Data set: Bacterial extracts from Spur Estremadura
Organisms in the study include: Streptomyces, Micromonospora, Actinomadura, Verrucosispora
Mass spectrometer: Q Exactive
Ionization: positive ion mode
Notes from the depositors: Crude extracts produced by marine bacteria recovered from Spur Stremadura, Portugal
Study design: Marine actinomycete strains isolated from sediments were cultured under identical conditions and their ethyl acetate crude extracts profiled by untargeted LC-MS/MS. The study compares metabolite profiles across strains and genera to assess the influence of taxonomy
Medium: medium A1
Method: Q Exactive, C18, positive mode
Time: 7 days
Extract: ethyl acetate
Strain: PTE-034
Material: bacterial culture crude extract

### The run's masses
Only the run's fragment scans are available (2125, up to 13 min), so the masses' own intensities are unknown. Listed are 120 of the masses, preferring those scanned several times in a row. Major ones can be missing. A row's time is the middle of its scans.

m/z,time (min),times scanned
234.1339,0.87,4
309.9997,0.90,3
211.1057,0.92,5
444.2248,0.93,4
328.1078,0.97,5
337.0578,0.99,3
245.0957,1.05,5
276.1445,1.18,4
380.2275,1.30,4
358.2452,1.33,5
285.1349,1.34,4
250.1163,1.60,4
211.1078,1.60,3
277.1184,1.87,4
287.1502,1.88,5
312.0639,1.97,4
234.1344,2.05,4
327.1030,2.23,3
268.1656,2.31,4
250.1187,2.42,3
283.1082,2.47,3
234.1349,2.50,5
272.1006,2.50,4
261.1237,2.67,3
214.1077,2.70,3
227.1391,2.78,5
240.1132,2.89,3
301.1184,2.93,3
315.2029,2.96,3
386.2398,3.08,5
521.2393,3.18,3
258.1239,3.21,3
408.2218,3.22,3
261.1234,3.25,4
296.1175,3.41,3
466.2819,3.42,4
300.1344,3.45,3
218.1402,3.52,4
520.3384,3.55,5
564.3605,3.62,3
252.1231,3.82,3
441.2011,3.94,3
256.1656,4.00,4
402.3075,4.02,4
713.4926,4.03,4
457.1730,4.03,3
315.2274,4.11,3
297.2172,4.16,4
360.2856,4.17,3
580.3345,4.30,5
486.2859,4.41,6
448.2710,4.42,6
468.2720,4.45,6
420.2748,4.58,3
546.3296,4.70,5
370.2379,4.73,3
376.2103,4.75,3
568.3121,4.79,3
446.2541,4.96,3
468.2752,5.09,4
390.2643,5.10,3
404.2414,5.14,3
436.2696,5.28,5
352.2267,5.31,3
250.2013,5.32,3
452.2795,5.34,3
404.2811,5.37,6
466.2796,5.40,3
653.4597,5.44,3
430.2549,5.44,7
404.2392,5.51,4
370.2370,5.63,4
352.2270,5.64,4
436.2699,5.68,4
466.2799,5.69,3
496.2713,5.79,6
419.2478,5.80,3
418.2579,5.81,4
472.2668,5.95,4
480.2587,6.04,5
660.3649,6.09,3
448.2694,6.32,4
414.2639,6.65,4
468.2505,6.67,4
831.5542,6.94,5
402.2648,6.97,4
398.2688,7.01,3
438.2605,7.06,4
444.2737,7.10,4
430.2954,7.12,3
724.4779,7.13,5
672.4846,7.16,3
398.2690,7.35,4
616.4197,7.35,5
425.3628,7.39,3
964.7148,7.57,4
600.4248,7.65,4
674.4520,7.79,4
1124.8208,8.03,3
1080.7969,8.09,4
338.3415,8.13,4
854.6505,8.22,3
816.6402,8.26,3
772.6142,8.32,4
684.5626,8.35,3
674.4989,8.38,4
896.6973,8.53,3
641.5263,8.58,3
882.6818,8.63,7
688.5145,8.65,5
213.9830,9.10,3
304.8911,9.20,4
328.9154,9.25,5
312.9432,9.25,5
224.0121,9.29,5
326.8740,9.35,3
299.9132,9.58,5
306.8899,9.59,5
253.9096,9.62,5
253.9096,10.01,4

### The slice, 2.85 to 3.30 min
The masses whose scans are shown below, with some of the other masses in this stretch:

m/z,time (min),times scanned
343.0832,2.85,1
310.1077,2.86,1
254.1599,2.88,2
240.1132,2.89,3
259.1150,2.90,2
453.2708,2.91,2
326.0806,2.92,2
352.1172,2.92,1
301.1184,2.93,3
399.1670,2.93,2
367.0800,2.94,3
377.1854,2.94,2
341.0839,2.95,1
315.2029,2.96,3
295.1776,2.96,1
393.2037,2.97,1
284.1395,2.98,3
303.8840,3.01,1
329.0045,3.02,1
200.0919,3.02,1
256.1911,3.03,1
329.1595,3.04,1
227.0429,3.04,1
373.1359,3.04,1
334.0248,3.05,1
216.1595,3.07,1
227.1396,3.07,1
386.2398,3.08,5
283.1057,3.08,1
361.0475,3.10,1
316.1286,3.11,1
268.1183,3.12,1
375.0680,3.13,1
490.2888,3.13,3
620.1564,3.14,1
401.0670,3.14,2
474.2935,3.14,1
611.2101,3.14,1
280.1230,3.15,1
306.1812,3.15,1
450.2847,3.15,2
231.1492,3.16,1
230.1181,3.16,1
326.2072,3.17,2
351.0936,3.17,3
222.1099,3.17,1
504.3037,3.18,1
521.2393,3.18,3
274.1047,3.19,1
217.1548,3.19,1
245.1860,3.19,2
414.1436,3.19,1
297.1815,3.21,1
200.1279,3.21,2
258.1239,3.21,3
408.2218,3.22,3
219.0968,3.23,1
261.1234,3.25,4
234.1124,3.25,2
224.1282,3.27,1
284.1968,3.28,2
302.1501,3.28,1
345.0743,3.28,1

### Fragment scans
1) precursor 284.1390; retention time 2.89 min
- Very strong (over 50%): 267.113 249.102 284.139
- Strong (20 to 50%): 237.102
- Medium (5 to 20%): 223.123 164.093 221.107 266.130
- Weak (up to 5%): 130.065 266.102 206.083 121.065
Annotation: Ion C16H18N3O2+, likely [M+H]+ of C16H17N3O2; structure open.
Peak assignments: m/z 221.107 C15H13N2+ loss of CH5NO2; m/z 223.123 C15H15N2+ loss of CH3NO2; m/z 237.102 C15H13N2O+ loss of CH5NO; m/z 249.102 C16H13N2O+ loss of H2O + NH3; m/z 266.130 C16H16N3O+ loss of H2O; m/z 267.113 C16H15N2O2+ loss of NH3; m/z 284.139 C16H18N3O2+ (precursor)

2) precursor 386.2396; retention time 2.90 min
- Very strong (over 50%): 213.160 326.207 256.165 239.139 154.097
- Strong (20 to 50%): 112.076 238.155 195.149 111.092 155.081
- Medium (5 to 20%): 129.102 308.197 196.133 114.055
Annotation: Fragments with one fitting formula: 154.097 C7H12N3O+, 114.055 C5H8NO2+, 111.092 C6H11N2+. Formula candidates: C17H32N5O5+, score 0.37. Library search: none.

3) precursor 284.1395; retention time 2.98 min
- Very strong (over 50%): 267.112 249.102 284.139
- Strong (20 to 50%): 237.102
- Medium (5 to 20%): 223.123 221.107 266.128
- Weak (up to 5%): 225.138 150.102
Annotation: Ion C16H18N3O2+, likely [M+H]+ of C16H17N3O2; structure open.
Peak assignments: m/z 221.107 C15H13N2+ loss of CH5NO2; m/z 223.123 C15H15N2+ loss of CH3NO2; m/z 237.102 C15H13N2O+ loss of CH5NO; m/z 249.102 C16H13N2O+ loss of H2O + NH3; m/z 266.128 C16H16N3O+ loss of H2O; m/z 267.112 C16H15N2O2+ loss of NH3; m/z 284.139 C16H18N3O2+ (precursor)

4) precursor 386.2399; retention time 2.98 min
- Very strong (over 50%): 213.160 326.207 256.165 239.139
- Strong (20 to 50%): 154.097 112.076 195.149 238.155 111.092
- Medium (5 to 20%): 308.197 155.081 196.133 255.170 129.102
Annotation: Fragments with one fitting formula: 154.097 C7H12N3O+, 111.092 C6H11N2+. Formula candidates: C17H32N5O5+, score 0.44. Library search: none.

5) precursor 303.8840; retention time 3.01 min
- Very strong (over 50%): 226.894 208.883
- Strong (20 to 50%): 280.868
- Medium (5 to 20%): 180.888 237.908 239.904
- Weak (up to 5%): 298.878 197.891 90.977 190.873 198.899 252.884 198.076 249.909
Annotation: Reads as inorganic or metal-containing ion.

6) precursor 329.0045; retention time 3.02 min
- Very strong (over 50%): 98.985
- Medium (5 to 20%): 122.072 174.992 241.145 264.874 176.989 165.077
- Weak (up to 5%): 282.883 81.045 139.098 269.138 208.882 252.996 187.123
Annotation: Ion C10H14KN2O4S2+, likely [M+K]+ of C10H14N2O4S2; structure open. Class: Benzene and substituted derivatives. A better scan would help confirm this.
Peak assignments: m/z 98.985 C2H4KO2+; m/z 176.989 C6H6KN2S+

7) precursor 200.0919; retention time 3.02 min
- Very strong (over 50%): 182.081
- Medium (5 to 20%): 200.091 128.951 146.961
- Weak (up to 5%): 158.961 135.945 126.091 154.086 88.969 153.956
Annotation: Ion formula probably C9H14NO4+. Another ion of the same compound would help confirm this.
Peak assignments: m/z 182.081 C9H12NO3+ loss of H2O; m/z 200.091 C9H14NO4+ (precursor)

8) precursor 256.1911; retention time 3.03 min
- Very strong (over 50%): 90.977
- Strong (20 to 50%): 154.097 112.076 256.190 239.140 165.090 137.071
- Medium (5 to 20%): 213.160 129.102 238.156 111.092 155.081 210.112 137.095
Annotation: Fragments with one fitting formula: 112.076 C6H10NO+. No formula scored well. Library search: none.

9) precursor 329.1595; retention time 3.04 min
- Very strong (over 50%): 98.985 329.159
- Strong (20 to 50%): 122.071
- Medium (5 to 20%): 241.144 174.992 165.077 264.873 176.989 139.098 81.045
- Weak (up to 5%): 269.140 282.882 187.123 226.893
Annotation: Fragments with one fitting formula: 139.098 C6H11N4+, 81.045 C4H5N2+. No formula scored well. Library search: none.

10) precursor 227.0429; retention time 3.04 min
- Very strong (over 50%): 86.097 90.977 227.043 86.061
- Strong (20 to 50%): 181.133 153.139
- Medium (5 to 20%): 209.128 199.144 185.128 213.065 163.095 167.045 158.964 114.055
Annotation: Fragments with one fitting formula: 114.055 C5H8NO2+, 86.061 C4H8NO+. No formula scored well. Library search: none.

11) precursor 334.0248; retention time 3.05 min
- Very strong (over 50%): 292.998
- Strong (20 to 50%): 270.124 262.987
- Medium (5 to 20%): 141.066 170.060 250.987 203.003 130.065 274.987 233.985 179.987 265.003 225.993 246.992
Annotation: Fragments with one fitting formula: 130.065 C9H8N+. No formula scored well. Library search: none.

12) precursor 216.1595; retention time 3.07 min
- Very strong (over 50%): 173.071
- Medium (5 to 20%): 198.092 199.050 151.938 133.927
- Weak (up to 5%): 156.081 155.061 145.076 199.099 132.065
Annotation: Ion formula probably C11H22NO3+. Much of the strong signal is not assigned to this ion.

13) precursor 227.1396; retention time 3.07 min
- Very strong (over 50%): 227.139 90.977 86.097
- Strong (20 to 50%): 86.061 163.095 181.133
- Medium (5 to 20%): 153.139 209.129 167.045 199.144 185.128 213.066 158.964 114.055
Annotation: The ion is C11H19N2O3+. Class: Carboxylic acids and derivatives.
Peak assignments: m/z 86.061 C4H8NO+; m/z 86.097 C5H12N+; m/z 114.055 C5H8NO2+; m/z 153.139 C9H17N2+ loss of C2H2O3; m/z 181.133 C10H17N2O+ loss of CH2O2; m/z 185.128 C9H17N2O2+ loss of C2H2O; m/z 199.144 C10H19N2O2+ loss of CO; m/z 209.129 C11H17N2O2+ loss of H2O; m/z 227.139 C11H19N2O3+ (precursor)

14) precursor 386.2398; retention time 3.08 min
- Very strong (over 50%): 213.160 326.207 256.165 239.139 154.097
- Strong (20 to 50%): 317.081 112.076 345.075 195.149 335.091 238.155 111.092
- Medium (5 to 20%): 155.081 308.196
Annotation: Ion C17H32N5O5+, likely [M+H]+ of C17H31N5O5; structure open. Class: Carboxylic acids and derivatives. Another ion of the same compound would help confirm this.
Peak assignments: m/z 111.092 C6H11N2+; m/z 112.076 C6H10NO+; m/z 154.097 C7H12N3O+; m/z 155.081 C7H11N2O2+; m/z 195.149 C11H19N2O+; m/z 213.160 C11H21N2O2+; m/z 238.155 C12H20N3O2+; m/z 239.139 C12H19N2O3+; m/z 256.165 C12H22N3O3+; m/z 308.196 C16H26N3O3+ loss of CH6N2O2; m/z 326.207 C16H28N3O4+ loss of CH4N2O

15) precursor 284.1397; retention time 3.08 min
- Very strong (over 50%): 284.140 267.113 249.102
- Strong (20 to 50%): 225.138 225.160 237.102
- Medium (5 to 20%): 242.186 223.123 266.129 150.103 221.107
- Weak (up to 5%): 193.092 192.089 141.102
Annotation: The ion is C16H18N3O2+.
Peak assignments: m/z 141.102 C7H13N2O+; m/z 150.103 C8H12N3+; m/z 221.107 C15H13N2+ loss of CH5NO2; m/z 223.123 C15H15N2+ loss of CH3NO2; m/z 225.138 C15H17N2+ loss of CHNO2; m/z 237.102 C15H13N2O+ loss of CH5NO; m/z 249.102 C16H13N2O+ loss of H2O + NH3; m/z 266.129 C16H16N3O+ loss of H2O; m/z 267.113 C16H15N2O2+ loss of NH3; m/z 284.140 C16H18N3O2+ (precursor)

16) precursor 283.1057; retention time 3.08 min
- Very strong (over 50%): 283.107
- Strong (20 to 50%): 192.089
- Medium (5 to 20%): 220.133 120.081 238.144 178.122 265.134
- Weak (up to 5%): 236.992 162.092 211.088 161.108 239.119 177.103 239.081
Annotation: Ion formula probably C14H16N2NaO3+. A better scan would help confirm this.
Peak assignments: m/z 120.081 C8H10N+; m/z 161.108 C10H13N2+; m/z 162.092 C10H12NO+; m/z 177.103 C10H13N2O+; m/z 178.122 C11H16NO+; m/z 192.089 C10H12N2O2+•; m/z 211.088 C13H11N2O+; m/z 283.107 C14H16N2NaO3+ (precursor)

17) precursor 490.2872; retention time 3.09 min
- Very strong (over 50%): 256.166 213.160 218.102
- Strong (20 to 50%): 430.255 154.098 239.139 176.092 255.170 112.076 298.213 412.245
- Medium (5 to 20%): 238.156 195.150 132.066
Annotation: Ion formula probably C20H44NO12+. Another ion of the same compound would help confirm this.

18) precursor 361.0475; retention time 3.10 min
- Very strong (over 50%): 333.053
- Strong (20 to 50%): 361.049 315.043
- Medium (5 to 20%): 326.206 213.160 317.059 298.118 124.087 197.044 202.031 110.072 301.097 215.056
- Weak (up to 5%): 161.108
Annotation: Losses from the precursor: CO to 333.053, CO2 to 317.059, CH2O2 to 315.043. Fragments with one fitting formula: 124.087 C6H10N3+. No formula scored well. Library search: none.

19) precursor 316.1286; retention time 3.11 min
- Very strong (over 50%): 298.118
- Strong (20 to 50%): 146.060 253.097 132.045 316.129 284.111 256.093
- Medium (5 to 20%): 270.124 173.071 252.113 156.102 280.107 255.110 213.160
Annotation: Ion C16H18N3O4+, likely [M+H]+ of C16H17N3O4; structure open.
Peak assignments: m/z 132.045 C8H6NO+; m/z 146.060 C9H8NO+; m/z 156.102 C8H14NO2+; m/z 173.071 C10H9N2O+; m/z 252.113 C15H14N3O+ loss of CH2O2 + H2O; m/z 253.097 C15H13N2O2+ loss of CH5NO2; m/z 270.124 C15H16N3O2+ loss of CH2O2; m/z 280.107 C16H14N3O2+ loss of 2 H2O; m/z 298.118 C16H16N3O3+ loss of H2O; m/z 316.129 C16H18N3O4+ (precursor)
Ranked candidates for C16H17N3O4 [M+H]+: Asperochramide D, O=C1NC(CC2(O)C(=O)Nc3ccccc32)C(=O)N2CCCC12 (34%); O=C1C2CC3(O)c4cccc(O)c4NC3N2C(=O)C2CCCN12 (in silico) (3%); not listed (63%)

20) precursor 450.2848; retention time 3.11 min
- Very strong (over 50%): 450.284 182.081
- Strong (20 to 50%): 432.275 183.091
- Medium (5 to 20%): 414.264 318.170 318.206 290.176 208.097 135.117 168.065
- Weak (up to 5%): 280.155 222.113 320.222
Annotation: Ion C25H40NO6+, likely [M+H]+ of C25H39NO6; structure open. Class: Prenol lipids.
Peak assignments: m/z 135.117 C10H15+; m/z 168.065 C8H10NO3+; m/z 182.081 C9H12NO3+; m/z 208.097 C11H14NO3+; m/z 222.113 C12H16NO3+; m/z 280.155 C15H22NO4+; m/z 290.176 C17H24NO3+; m/z 318.170 C18H24NO4+; m/z 318.206 C19H28NO3+; m/z 320.222 C19H30NO3+; m/z 414.264 C25H36NO4+ loss of 2 H2O; m/z 432.275 C25H38NO5+ loss of H2O; m/z 450.284 C25H40NO6+ (precursor)

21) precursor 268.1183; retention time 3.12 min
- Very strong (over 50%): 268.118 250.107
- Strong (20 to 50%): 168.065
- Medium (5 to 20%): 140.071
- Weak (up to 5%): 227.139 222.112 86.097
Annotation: Ion C13H18NO5+, likely [M+H]+ of C13H17NO5; structure open.
Peak assignments: m/z 140.071 C7H10NO2+; m/z 168.065 C8H10NO3+; m/z 250.107 C13H16NO4+ loss of H2O; m/z 268.118 C13H18NO5+ (precursor)

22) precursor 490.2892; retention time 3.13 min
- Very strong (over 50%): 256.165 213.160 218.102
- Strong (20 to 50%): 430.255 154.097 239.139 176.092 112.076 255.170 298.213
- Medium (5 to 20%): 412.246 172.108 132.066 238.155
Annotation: Fragments with one fitting formula: 154.097 C7H12N3O+, 132.066 C5H10NO3+. No formula scored well. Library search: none.

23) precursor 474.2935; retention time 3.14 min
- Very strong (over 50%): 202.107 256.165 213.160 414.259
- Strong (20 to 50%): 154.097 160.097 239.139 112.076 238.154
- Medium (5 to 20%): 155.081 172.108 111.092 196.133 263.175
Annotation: Ion formula probably C21H40N5O7+.
Peak assignments: m/z 111.092 C6H11N2+; m/z 112.076 C6H10NO+; m/z 154.097 C7H12N3O+; m/z 155.081 C7H11N2O2+; m/z 160.097 C7H14NO3+; m/z 172.108 C7H14N3O2+; m/z 196.133 C11H18NO2+; m/z 202.107 C9H16NO4+; m/z 213.160 C11H21N2O2+; m/z 238.154 C12H20N3O2+; m/z 239.139 C12H19N2O3+; m/z 256.165 C12H22N3O3+; m/z 263.175 C15H23N2O2+; m/z 414.259 C20H36N3O6+ loss of CH4N2O

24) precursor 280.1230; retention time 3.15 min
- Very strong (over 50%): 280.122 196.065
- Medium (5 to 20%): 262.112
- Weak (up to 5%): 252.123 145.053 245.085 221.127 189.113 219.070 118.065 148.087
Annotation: Ion C12H18N5OS+, likely [M+H]+ of C12H17N5OS; structure open.
Peak assignments: m/z 196.065 C7H10N5S+ loss of C5H8O; m/z 262.112 C12H16N5S+ loss of H2O; m/z 280.122 C12H18N5OS+ (precursor)
Ranked candidates for C12H17N5OS [M+H]+: CSc1nc(NCC=C(C)CO)c2c(ncn2C)n1 (19%); CSc1nc(NCC=C(C)CO)c2ncn(C)c2n1 (in silico) (6%); CSc1nc(N(C)CC=C(C)CO)c2[nH]cnc2n1 (in silico) (4%); not listed (71%)

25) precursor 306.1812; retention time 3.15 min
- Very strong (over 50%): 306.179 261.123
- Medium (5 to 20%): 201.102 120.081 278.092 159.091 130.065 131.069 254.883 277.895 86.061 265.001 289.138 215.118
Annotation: Losses from the precursor: C2H7N to 261.123. Fragments with one fitting formula: 159.091 C10H11N2+, 130.065 C9H8N+, 120.081 C8H10N+, 86.061 C4H8NO+. Possible markers: 159.091 (tryptophan immonium), 130.065 (indole methylene), 120.081 (phenylalanine immonium). Formula candidates: C16H24N3O3+, score 0.42. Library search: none.

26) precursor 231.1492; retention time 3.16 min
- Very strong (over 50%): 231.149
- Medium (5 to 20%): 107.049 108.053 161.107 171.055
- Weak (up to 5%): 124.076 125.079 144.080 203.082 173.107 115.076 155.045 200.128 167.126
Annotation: Ion C14H19N2O+, likely [M+H]+ of C14H18N2O; structure open.
Peak assignments: m/z 107.049 C7H7O+; m/z 124.076 C7H10NO+; m/z 144.080 C10H10N+ loss of C4H9NO; m/z 161.107 C10H13N2+ loss of C4H6O; m/z 173.107 C11H13N2+ loss of C3H6O; m/z 231.149 C14H19N2O+ (precursor)

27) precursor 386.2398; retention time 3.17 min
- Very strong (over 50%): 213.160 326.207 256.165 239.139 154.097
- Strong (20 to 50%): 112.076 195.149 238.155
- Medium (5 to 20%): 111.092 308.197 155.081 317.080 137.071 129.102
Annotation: Ion C17H32N5O5+, likely [M+H]+ of C17H31N5O5; structure open. Class: Carboxylic acids and derivatives. Another ion of the same compound would help confirm this.
Peak assignments: m/z 111.092 C6H11N2+; m/z 112.076 C6H10NO+; m/z 129.102 C6H13N2O+; m/z 137.071 C7H9N2O+; m/z 154.097 C7H12N3O+; m/z 155.081 C7H11N2O2+; m/z 195.149 C11H19N2O+; m/z 213.160 C11H21N2O2+; m/z 238.155 C12H20N3O2+; m/z 239.139 C12H19N2O3+; m/z 256.165 C12H22N3O3+; m/z 308.197 C16H26N3O3+ loss of CH6N2O2; m/z 326.207 C16H28N3O4+ loss of CH4N2O

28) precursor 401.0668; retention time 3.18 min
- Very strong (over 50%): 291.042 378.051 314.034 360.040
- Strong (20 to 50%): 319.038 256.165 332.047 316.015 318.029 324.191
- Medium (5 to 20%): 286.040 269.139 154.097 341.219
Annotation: Fragments with one fitting formula: 154.097 C7H12N3O+. No formula scored well. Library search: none.

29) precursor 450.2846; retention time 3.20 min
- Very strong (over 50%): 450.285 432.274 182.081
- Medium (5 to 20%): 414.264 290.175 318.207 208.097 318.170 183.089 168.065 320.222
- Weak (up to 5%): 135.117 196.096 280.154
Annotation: The ion is C25H40NO6+. Class: Prenol lipids.
Peak assignments: m/z 135.117 C10H15+; m/z 168.065 C8H10NO3+; m/z 182.081 C9H12NO3+; m/z 183.089 C9H13NO3+•; m/z 196.096 C10H14NO3+; m/z 208.097 C11H14NO3+; m/z 280.154 C15H22NO4+; m/z 290.175 C17H24NO3+; m/z 318.170 C18H24NO4+; m/z 318.207 C19H28NO3+; m/z 320.222 C19H30NO3+; m/z 414.264 C25H36NO4+ loss of 2 H2O; m/z 432.274 C25H38NO5+ loss of H2O; m/z 450.285 C25H40NO6+ (precursor)

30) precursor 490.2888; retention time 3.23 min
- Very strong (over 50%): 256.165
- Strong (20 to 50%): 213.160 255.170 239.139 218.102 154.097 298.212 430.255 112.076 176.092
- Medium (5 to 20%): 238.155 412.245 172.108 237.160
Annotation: Fragments with one fitting formula: 154.097 C7H12N3O+. Formula candidates: C21H40N5O8+, score 0.14. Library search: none.

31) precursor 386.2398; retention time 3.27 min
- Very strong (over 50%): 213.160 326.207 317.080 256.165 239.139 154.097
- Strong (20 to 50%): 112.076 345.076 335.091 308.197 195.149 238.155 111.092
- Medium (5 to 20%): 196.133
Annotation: Ion C17H32N5O5+, likely [M+H]+ of C17H31N5O5; structure open. Class: Carboxylic acids and derivatives. Another ion of the same compound would help confirm this.
Peak assignments: m/z 111.092 C6H11N2+; m/z 112.076 C6H10NO+; m/z 154.097 C7H12N3O+; m/z 195.149 C11H19N2O+; m/z 196.133 C11H18NO2+; m/z 213.160 C11H21N2O2+; m/z 238.155 C12H20N3O2+; m/z 239.139 C12H19N2O3+; m/z 256.165 C12H22N3O3+; m/z 308.197 C16H26N3O3+ loss of CH6N2O2; m/z 326.207 C16H28N3O4+ loss of CH4N2O

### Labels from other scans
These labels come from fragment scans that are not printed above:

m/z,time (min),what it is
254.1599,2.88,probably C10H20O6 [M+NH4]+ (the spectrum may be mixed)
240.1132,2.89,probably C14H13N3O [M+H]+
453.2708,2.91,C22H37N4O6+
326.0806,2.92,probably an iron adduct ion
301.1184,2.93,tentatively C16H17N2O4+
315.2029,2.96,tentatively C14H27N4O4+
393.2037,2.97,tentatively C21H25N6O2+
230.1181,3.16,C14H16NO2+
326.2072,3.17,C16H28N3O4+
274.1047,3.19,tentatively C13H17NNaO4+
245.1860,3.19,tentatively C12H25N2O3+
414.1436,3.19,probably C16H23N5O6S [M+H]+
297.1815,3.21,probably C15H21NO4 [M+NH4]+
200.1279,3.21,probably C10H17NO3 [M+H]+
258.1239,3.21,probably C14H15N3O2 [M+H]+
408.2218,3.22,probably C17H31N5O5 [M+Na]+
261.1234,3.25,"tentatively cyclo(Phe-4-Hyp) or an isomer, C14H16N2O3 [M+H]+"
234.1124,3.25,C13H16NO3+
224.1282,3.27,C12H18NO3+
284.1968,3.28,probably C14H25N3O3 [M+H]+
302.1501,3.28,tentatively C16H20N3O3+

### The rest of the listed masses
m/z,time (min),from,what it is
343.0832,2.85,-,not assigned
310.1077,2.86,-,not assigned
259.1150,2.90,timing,probably [M+Na]+ of the molecule that gives 254.1599 (C10H20O6)
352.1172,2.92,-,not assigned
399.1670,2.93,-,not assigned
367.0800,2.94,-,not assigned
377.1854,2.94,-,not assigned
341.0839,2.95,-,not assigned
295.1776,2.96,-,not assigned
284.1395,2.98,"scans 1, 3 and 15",probably C16H17N3O2 [M+H]+
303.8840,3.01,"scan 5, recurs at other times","probably an inorganic or metal-containing ion (perhaps background, or a peak's tail)"
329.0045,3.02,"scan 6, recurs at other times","probably C10H14N2O4S2 [M+K]+ (perhaps background, or a peak's tail)"
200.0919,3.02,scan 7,tentatively C9H14NO4+
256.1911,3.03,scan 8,not assigned
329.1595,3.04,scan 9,not assigned
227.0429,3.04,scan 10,not assigned
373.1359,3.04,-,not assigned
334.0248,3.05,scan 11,not assigned
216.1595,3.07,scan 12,tentatively C11H22NO3+ (the spectrum may be mixed)
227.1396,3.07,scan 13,C11H19N2O3+
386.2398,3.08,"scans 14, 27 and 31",probably C17H31N5O5 [M+H]+
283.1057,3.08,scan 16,tentatively C14H16N2NaO3+
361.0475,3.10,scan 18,not assigned
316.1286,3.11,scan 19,probably C16H17N3O4 [M+H]+
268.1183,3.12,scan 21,probably C13H17NO5 [M+H]+
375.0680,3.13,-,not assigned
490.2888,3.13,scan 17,tentatively C20H44NO12+
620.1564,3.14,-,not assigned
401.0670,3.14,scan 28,not assigned
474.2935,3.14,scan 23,tentatively C21H40N5O7+
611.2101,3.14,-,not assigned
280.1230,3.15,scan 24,probably C12H17N5OS [M+H]+
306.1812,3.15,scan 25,not assigned
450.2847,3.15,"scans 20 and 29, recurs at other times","probably C25H39NO6 [M+H]+ (perhaps background, or a peak's tail)"
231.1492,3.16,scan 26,probably C14H18N2O [M+H]+
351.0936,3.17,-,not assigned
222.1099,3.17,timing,probably [M+Na]+ of the molecule that gives 200.1279 (C10H17NO3)
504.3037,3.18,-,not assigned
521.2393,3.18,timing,probably [2M+H]+ of the molecule that gives 261.1234 (tentatively cyclo(Phe-4-Hyp) or an isomer)
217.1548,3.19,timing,probably [M+NH4]+ of the molecule that gives 200.1279 (C10H17NO3)
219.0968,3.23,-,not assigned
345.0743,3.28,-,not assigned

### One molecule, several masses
- At 2.88 min, 2 masses probably come from one molecule, C10H20O6: 254.1599 [M+NH4]+ and 259.1150 [M+Na]+.
- At 3.21 min, 3 masses probably come from one molecule, C10H17NO3: 200.1279 [M+H]+, 222.1099 [M+Na]+ and 217.1548 [M+NH4]+.
- At 3.25 min, 2 masses probably come from one molecule, tentatively cyclo(Phe-4-Hyp) or an isomer (C14H16N2O3): 261.1234 [M+H]+ and 521.2393 [2M+H]+.